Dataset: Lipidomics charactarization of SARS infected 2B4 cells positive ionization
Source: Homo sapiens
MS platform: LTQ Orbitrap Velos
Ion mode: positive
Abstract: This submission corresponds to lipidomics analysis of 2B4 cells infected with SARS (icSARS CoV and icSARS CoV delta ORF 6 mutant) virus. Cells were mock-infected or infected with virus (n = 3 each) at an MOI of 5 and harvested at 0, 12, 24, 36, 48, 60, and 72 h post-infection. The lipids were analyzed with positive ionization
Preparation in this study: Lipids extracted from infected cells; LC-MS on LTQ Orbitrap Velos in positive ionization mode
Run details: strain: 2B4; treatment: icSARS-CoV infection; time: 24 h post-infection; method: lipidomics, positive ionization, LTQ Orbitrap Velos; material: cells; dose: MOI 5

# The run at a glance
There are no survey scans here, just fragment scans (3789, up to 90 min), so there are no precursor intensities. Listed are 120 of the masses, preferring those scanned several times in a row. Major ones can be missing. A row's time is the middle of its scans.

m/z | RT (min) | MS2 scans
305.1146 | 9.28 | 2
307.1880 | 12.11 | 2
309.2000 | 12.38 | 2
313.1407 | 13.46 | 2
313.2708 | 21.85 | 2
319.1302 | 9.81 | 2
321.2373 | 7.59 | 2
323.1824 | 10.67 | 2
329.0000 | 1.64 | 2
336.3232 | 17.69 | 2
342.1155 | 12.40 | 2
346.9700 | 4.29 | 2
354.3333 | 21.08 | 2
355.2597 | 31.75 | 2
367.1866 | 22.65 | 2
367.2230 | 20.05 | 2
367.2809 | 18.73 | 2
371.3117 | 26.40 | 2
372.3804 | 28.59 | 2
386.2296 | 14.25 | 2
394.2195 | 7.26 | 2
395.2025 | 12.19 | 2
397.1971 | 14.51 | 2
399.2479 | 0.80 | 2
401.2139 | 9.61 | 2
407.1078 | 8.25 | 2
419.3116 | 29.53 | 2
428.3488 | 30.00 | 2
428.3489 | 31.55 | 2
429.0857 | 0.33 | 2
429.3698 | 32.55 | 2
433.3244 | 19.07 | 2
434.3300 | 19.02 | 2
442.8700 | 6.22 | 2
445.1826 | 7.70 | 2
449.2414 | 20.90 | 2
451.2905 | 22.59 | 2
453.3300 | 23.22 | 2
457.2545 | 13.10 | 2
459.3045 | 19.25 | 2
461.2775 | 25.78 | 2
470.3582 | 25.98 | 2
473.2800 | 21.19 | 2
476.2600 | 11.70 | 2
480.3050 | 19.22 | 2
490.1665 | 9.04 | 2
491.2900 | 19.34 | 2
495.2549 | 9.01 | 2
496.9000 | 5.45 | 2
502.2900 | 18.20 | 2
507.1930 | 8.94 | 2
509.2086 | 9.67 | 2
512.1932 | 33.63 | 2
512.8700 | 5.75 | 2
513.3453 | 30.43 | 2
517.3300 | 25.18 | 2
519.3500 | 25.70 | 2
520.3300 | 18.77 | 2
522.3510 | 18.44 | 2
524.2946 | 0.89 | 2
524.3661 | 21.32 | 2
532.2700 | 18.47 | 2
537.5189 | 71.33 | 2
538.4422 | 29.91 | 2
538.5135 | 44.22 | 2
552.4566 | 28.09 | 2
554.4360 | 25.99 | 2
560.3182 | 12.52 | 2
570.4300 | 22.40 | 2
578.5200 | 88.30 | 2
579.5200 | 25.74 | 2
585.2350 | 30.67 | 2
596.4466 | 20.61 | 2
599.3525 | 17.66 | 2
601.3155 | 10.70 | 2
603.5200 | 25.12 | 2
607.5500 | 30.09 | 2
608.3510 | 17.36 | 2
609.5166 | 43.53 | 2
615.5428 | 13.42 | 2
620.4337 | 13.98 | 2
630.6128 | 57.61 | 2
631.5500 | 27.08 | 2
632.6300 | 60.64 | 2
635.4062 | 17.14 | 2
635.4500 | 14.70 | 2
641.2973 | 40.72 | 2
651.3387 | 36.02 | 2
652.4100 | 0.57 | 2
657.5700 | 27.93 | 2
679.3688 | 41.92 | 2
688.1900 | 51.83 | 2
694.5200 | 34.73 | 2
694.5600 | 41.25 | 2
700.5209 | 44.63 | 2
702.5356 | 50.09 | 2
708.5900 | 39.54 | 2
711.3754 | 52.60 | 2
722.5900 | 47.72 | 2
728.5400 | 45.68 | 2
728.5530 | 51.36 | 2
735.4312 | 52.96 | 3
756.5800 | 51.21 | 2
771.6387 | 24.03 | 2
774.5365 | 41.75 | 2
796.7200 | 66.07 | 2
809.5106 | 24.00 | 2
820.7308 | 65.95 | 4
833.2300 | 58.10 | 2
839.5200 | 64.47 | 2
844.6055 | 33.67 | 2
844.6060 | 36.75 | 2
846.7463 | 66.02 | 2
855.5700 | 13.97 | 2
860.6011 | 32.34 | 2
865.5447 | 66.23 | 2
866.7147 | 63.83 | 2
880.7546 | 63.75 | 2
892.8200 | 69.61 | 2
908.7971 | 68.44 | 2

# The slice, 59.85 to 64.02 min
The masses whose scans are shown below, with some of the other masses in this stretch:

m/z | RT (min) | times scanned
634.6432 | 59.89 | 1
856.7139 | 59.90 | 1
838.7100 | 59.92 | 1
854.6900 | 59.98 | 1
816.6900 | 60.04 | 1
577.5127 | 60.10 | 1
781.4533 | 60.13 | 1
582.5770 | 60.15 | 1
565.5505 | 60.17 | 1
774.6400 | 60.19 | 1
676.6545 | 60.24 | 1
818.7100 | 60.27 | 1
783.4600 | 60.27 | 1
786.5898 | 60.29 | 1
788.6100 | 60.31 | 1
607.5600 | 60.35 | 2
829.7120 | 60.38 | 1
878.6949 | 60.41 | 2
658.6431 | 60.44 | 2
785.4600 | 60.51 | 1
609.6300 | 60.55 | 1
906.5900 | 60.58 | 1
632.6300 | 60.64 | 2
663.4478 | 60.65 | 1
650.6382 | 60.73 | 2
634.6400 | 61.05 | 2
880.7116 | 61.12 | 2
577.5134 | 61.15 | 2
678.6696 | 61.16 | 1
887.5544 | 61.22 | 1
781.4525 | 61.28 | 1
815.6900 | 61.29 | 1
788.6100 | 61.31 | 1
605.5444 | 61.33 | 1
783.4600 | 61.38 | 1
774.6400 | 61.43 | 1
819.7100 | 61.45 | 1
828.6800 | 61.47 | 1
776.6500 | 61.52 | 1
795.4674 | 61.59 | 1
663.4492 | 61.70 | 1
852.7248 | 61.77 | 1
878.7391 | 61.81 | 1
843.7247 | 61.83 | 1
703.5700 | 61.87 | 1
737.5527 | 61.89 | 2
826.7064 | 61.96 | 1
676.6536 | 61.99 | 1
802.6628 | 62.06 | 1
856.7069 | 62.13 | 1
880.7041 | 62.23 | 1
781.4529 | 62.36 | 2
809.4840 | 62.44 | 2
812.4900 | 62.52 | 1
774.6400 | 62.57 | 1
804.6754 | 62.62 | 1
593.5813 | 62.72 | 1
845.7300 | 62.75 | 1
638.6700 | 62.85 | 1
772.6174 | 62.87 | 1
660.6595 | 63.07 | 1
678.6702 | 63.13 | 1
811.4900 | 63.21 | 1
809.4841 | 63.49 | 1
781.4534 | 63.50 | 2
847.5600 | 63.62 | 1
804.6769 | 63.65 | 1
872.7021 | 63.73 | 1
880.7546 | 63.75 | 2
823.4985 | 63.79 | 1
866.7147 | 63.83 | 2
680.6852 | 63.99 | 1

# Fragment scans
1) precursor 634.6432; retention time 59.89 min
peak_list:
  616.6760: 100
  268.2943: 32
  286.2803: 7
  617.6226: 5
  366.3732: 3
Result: Best ion formula, uncertain: C42H84NO2+. Much of the strong signal is not assigned to this ion.

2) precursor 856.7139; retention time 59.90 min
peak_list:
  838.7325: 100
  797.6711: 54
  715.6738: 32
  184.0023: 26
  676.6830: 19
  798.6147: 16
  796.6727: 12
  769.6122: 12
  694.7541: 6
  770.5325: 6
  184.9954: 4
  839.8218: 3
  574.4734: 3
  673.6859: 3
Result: Best ion formula, uncertain: C50H98NO9+. This scan alone may not settle the call.

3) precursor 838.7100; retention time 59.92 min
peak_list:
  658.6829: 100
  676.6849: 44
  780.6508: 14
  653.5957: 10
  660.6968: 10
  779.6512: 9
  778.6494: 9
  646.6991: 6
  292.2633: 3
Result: Likely formula C50H95NO8 ([M+H]+, ion C50H96NO8+). This scan alone may not settle the call.
Assigned peaks:
- 658.6829 C45H88NO+
- 660.6968 C45H90NO+
- 676.6849 C49H88+•
- 778.6494 C47H88NO7+

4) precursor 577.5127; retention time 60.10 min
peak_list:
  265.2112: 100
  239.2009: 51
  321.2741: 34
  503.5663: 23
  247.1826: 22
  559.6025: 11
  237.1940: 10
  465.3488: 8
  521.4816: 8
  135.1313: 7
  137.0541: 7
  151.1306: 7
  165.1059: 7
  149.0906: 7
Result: Best ion formula, uncertain: C37H69O4+. This scan alone may not settle the call.

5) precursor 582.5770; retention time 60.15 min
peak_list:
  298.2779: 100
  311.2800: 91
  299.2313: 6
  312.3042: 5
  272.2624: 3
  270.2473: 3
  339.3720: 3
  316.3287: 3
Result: Best ion formula, uncertain: C37H76NO3+. This scan alone may not settle the call.

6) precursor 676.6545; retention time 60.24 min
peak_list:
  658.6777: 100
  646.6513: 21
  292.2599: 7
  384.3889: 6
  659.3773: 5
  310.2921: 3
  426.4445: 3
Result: Reads as inorganic or metal-containing ion.

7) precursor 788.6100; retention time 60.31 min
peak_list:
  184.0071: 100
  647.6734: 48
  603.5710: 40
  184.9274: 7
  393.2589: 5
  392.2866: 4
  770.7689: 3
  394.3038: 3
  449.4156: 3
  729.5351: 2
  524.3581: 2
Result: Best ion formula, uncertain: C44H87NO8P+. This scan alone may not settle the call.

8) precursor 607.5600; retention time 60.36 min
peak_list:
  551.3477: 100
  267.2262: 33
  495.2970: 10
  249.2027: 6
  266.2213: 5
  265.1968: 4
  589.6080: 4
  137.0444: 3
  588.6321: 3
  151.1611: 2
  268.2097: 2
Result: The ion is C39H75O4+. This scan alone may not settle the call.

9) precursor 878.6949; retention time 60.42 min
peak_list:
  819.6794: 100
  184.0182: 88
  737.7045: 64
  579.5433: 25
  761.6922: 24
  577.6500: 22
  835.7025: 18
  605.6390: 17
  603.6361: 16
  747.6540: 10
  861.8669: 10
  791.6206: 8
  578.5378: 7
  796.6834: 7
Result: Best ion formula, uncertain: C52H97NO7P+. This scan alone may not settle the call.
Assigned peaks:
- 579.5433 C41H71O+
- 747.6540 C44H92O6P+
- 819.6794 C50H94NO5P+•

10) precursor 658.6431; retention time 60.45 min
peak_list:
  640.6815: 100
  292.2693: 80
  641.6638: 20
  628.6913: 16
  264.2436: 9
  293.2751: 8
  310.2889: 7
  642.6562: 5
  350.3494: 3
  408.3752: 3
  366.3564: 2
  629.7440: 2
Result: The ion is C44H84NO2+. This scan alone may not settle the call. Much of the strong signal is not assigned to this ion.

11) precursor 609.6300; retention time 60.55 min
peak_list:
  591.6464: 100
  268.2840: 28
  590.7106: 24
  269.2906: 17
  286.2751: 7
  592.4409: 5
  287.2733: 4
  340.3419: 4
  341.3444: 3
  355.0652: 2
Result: Reads as inorganic or metal-containing ion.

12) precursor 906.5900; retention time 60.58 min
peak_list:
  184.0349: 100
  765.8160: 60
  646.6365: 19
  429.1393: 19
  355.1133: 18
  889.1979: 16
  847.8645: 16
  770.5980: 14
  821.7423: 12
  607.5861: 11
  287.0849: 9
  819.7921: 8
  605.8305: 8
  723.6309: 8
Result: Best ion formula, uncertain: C47H87NO13P+. What was isolated is the M+2 isotope of that ion.

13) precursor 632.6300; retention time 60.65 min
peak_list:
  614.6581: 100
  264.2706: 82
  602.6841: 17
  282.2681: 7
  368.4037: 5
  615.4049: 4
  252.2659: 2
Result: Best ion formula, uncertain: C42H82NO2+. This scan alone may not settle the call. Much of the strong signal is not assigned to this ion.

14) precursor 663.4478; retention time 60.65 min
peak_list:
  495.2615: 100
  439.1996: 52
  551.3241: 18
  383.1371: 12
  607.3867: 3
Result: [M+H]+ of C42H63O4P; probably Tris(2,4-di-tert-butylphenyl)phosphate, CC(C)(C)c1ccc(OP(=O)(Oc2ccc(C(C)(C)C)cc2C(C)(C)C)Oc2ccc(C(C)(C)C)cc2C(C)(C)C)c(C(C)(C)C)c1 or a near isomer. Class: Organic phosphoric acids and derivatives.
Assigned peaks:
- 383.1371 C22H24O4P+
- 439.1996 C26H32O4P+
- 495.2615 C30H40O4P+
- 551.3241 C34H48O4P+
Possible structures for C42H63O4P [M+H]+ (probability):
- Tris(2,4-di-tert-butylphenyl)phosphate, CC(C)(C)c1ccc(OP(=O)(Oc2ccc(C(C)(C)C)cc2C(C)(C)C)Oc2ccc(C(C)(C)C)cc2C(C)(C)C)c(C(C)(C)C)c1 0.43
- tris(3,5-ditert-butylphenyl) phosphate, CC(C)(C)c1cc(OP(=O)(Oc2cc(C(C)(C)C)cc(C(C)(C)C)c2)Oc2cc(C(C)(C)C)cc(C(C)(C)C)c2)cc(C(C)(C)C)c1 0.03
- other 0.54

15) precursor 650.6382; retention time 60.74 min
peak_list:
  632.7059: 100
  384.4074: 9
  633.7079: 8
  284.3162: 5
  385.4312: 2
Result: The ion is C42H84NO3+. This scan alone may not settle the call.

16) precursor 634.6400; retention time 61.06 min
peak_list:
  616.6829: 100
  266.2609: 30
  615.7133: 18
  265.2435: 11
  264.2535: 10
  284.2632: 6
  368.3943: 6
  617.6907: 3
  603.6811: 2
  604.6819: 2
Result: Reads as inorganic or metal-containing ion. This scan alone may not settle the call.

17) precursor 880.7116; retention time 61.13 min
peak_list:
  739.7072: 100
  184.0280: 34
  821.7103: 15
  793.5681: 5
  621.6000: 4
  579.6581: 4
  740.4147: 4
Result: [M+H]+ of PC O-44:4, C52H98NO7P. This scan alone may not settle the call.
Assigned peaks:
- 821.7103 C51H98O5P+

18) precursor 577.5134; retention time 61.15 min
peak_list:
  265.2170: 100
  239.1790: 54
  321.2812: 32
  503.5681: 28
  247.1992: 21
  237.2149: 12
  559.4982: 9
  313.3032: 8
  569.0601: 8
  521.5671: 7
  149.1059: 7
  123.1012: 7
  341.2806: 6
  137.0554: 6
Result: The ion is C37H69O4+. This scan alone may not settle the call.

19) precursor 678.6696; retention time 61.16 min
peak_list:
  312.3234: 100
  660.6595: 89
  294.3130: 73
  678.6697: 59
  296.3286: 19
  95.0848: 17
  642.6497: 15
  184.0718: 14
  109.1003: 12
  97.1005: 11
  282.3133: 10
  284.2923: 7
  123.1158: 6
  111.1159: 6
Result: A weak lead: Cer 44:1;O2, C44H87NO3, [M+H]+.
Assigned peaks:
- 95.0848 C7H11+
- 97.1005 C7H13+
- 109.1003 C8H13+
- 111.1159 C8H15+
- 123.1158 C9H15+
- 282.3133 C19H40N+
- 284.2923 C18H38NO+
- 294.3130 C20H40N+
- 296.3286 C20H42N+
- 312.3234 C20H42NO+
- 642.6497 C44H84NO+
- 660.6595 C44H86NO2+
- 678.6697 C44H88NO3+ (precursor)

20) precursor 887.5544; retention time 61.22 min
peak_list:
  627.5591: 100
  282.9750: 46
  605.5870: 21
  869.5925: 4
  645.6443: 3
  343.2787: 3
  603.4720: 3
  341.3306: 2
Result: Likely formula C45H85O13P ([M+Na]+, ion C45H85NaO13P+). Class: Glycerophospholipids. This scan alone may not settle the call.

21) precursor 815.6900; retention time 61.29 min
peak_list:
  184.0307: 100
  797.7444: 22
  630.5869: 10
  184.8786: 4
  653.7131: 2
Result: Best ion formula, uncertain: C47H96N2O6P+. This scan alone may not settle the call.

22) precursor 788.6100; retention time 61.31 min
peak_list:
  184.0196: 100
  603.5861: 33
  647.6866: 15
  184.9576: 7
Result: Best ion formula, uncertain: C44H87NO8P+. This scan alone may not settle the call.

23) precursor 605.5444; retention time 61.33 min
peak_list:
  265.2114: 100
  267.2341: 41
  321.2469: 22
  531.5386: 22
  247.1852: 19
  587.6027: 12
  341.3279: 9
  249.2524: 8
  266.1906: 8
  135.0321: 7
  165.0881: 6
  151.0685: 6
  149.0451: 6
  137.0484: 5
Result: The ion is C39H73O4+. This scan alone may not settle the call.

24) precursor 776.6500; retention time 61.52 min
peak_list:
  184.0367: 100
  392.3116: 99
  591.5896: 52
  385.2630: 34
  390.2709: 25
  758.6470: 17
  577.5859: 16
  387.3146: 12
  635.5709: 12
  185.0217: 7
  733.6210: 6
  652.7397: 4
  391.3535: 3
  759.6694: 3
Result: Best ion formula, uncertain: C44H91NO7P+. This scan alone may not settle the call.
Assigned peaks:
- 392.3116 C24H42NO3+
- 577.5859 C39H77O2+
- 635.5709 C37H80O5P+

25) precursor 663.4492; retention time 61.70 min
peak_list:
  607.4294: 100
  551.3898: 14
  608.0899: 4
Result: Best ion formula, uncertain: C42H64O4P+. This scan alone may not settle the call.

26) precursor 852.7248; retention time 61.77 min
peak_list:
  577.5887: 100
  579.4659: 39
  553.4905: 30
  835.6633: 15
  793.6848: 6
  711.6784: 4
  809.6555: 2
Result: Best ion formula, uncertain: C51H98NO8+. This scan alone may not settle the call.
Assigned peaks:
- 577.5887 C39H77O2+
- 793.6848 C49H93O7+

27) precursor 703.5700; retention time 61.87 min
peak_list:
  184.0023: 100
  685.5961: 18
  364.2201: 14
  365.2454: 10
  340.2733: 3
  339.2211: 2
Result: Candidate ion formulas, none certain: C39H80N2O6P+ 0.18.

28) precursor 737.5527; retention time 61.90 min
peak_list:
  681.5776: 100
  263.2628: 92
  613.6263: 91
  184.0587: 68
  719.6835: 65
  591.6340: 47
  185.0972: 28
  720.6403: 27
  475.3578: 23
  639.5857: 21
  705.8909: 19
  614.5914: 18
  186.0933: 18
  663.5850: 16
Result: Best ion formula, uncertain: C42H78N2O6P+. This scan alone may not settle the call.

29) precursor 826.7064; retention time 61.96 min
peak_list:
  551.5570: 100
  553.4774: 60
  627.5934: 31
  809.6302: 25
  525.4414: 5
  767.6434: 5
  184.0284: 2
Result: The ion is C49H96NO8+. Class: Glycerolipids. This scan alone may not settle the call.
Assigned peaks:
- 553.4774 C34H65O5+

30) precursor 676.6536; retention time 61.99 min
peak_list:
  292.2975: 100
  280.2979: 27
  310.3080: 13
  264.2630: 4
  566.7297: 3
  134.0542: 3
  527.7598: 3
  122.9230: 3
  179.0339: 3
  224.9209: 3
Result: Likely formula C44H85NO3 ([M+H]+, ion C44H86NO3+). Class: Sphingolipids.
Assigned peaks:
- 280.2979 C19H38N+
- 292.2975 C20H38N+
- 310.3080 C20H40NO+

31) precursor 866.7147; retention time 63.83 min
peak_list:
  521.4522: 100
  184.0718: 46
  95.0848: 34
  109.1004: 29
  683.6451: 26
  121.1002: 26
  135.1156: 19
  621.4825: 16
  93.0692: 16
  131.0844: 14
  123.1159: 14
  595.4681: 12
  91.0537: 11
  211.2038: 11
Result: Lipid: TG 52:7 (C55H92O6, [M+NH4]+).
Assigned peaks:
- 91.0537 C7H7+
- 93.0692 C7H9+
- 95.0848 C7H11+
- 109.1004 C8H13+
- 121.1002 C9H13+
- 123.1159 C9H15+
- 131.0844 C10H11+
- 135.1156 C10H15+
- 211.2038 C14H27O+
- 521.4522 C33H61O4+
- 595.4681 C39H63O4+
- 621.4825 C41H65O4+
- 683.6451 C50H83+

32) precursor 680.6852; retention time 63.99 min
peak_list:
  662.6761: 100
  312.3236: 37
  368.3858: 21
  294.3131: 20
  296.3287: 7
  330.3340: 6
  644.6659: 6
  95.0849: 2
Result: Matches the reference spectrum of Cer 44:0;O2: C44H89NO3, ion [M+H]+. Belongs to ceramide.
Assigned peaks:
- 294.3131 C20H40N+
- 312.3236 C20H42NO+
- 330.3340 C20H44NO2+
- 368.3858 C24H50NO+
- 644.6659 C44H86NO+
- 662.6761 C44H88NO2+

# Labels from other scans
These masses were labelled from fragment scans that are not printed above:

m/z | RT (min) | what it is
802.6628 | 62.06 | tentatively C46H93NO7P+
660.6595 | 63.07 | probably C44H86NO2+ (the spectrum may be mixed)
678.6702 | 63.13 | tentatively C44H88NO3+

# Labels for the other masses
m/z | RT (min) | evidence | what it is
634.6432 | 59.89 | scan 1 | tentatively C42H84NO2+ (the spectrum may be mixed)
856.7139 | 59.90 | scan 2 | tentatively C50H98NO9+
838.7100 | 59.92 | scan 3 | probably C50H95NO8 [M+H]+
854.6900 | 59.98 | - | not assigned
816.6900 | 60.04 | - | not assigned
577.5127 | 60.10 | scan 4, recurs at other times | tentatively C37H69O4+ (perhaps background, or a peak's tail)
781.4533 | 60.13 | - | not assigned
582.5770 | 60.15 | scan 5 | tentatively C37H76NO3+
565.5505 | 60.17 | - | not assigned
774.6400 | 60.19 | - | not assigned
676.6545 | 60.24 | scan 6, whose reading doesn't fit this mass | not assigned
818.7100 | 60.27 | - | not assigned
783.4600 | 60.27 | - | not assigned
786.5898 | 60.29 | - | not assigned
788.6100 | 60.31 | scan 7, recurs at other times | tentatively C44H87NO8P+ (perhaps background, or a peak's tail)
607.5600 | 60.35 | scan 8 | probably C39H75O4+
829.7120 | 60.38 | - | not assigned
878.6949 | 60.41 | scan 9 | tentatively C52H97NO7P+
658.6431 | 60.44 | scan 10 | probably C44H84NO2+ (the spectrum may be mixed)
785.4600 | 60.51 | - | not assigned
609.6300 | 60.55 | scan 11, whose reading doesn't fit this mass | not assigned
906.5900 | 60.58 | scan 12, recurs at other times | perhaps an isotope peak of C47H87NO13P+ (perhaps background, or a peak's tail)
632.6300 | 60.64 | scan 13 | tentatively C42H82NO2+ (the spectrum may be mixed)
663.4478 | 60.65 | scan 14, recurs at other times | likely Tris(2,4-di-tert-butylphenyl)phosphate or an isomer, C42H63O4P [M+H]+, usually a lab contaminant (perhaps background, or a peak's tail)
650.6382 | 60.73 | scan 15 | probably C42H84NO3+
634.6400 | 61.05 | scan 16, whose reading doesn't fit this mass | not assigned
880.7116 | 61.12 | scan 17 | likely PC O-44:4, C52H98NO7P [M+H]+
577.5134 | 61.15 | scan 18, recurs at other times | probably C37H69O4+ (perhaps background, or a peak's tail)
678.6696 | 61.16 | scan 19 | tentatively Cer 44:1;O2, C44H87NO3 [M+H]+
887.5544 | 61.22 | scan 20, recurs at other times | probably C45H85O13P [M+Na]+ (perhaps background, or a peak's tail)
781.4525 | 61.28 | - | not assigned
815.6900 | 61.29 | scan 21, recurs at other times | tentatively C47H96N2O6P+ (perhaps background, or a peak's tail)
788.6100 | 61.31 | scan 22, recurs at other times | tentatively C44H87NO8P+ (perhaps background, or a peak's tail)
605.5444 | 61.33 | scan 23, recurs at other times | probably C39H73O4+ (perhaps background, or a peak's tail)
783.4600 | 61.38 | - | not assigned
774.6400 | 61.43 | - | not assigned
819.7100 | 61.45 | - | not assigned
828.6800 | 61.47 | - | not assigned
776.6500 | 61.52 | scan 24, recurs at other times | tentatively C44H91NO7P+ (perhaps background, or a peak's tail)
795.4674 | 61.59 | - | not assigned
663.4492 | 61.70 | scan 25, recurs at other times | tentatively C42H64O4P+ (perhaps background, or a peak's tail)
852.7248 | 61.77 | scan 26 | tentatively C51H98NO8+
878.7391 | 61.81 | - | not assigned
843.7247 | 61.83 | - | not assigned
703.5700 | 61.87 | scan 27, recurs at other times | not assigned (perhaps background, or a peak's tail)
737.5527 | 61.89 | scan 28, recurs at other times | tentatively C42H78N2O6P+ (perhaps background, or a peak's tail)
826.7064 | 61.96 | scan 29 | probably C49H96NO8+
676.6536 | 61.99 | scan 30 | probably C44H85NO3 [M+H]+
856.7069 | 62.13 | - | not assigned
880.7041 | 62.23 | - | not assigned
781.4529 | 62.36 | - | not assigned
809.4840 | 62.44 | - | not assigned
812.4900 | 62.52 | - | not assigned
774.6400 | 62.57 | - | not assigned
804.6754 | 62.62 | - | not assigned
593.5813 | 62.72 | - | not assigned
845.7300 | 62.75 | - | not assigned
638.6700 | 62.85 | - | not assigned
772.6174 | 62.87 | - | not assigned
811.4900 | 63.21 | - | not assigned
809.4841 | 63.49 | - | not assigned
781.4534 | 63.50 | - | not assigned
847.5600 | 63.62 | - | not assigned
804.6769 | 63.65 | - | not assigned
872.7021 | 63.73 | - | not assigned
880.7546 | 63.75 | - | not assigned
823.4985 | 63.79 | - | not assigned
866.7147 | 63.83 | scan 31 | TG 52:7, C55H92O6 [M+NH4]+
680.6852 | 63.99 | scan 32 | putatively Cer 44:0;O2, C44H89NO3 [M+H]+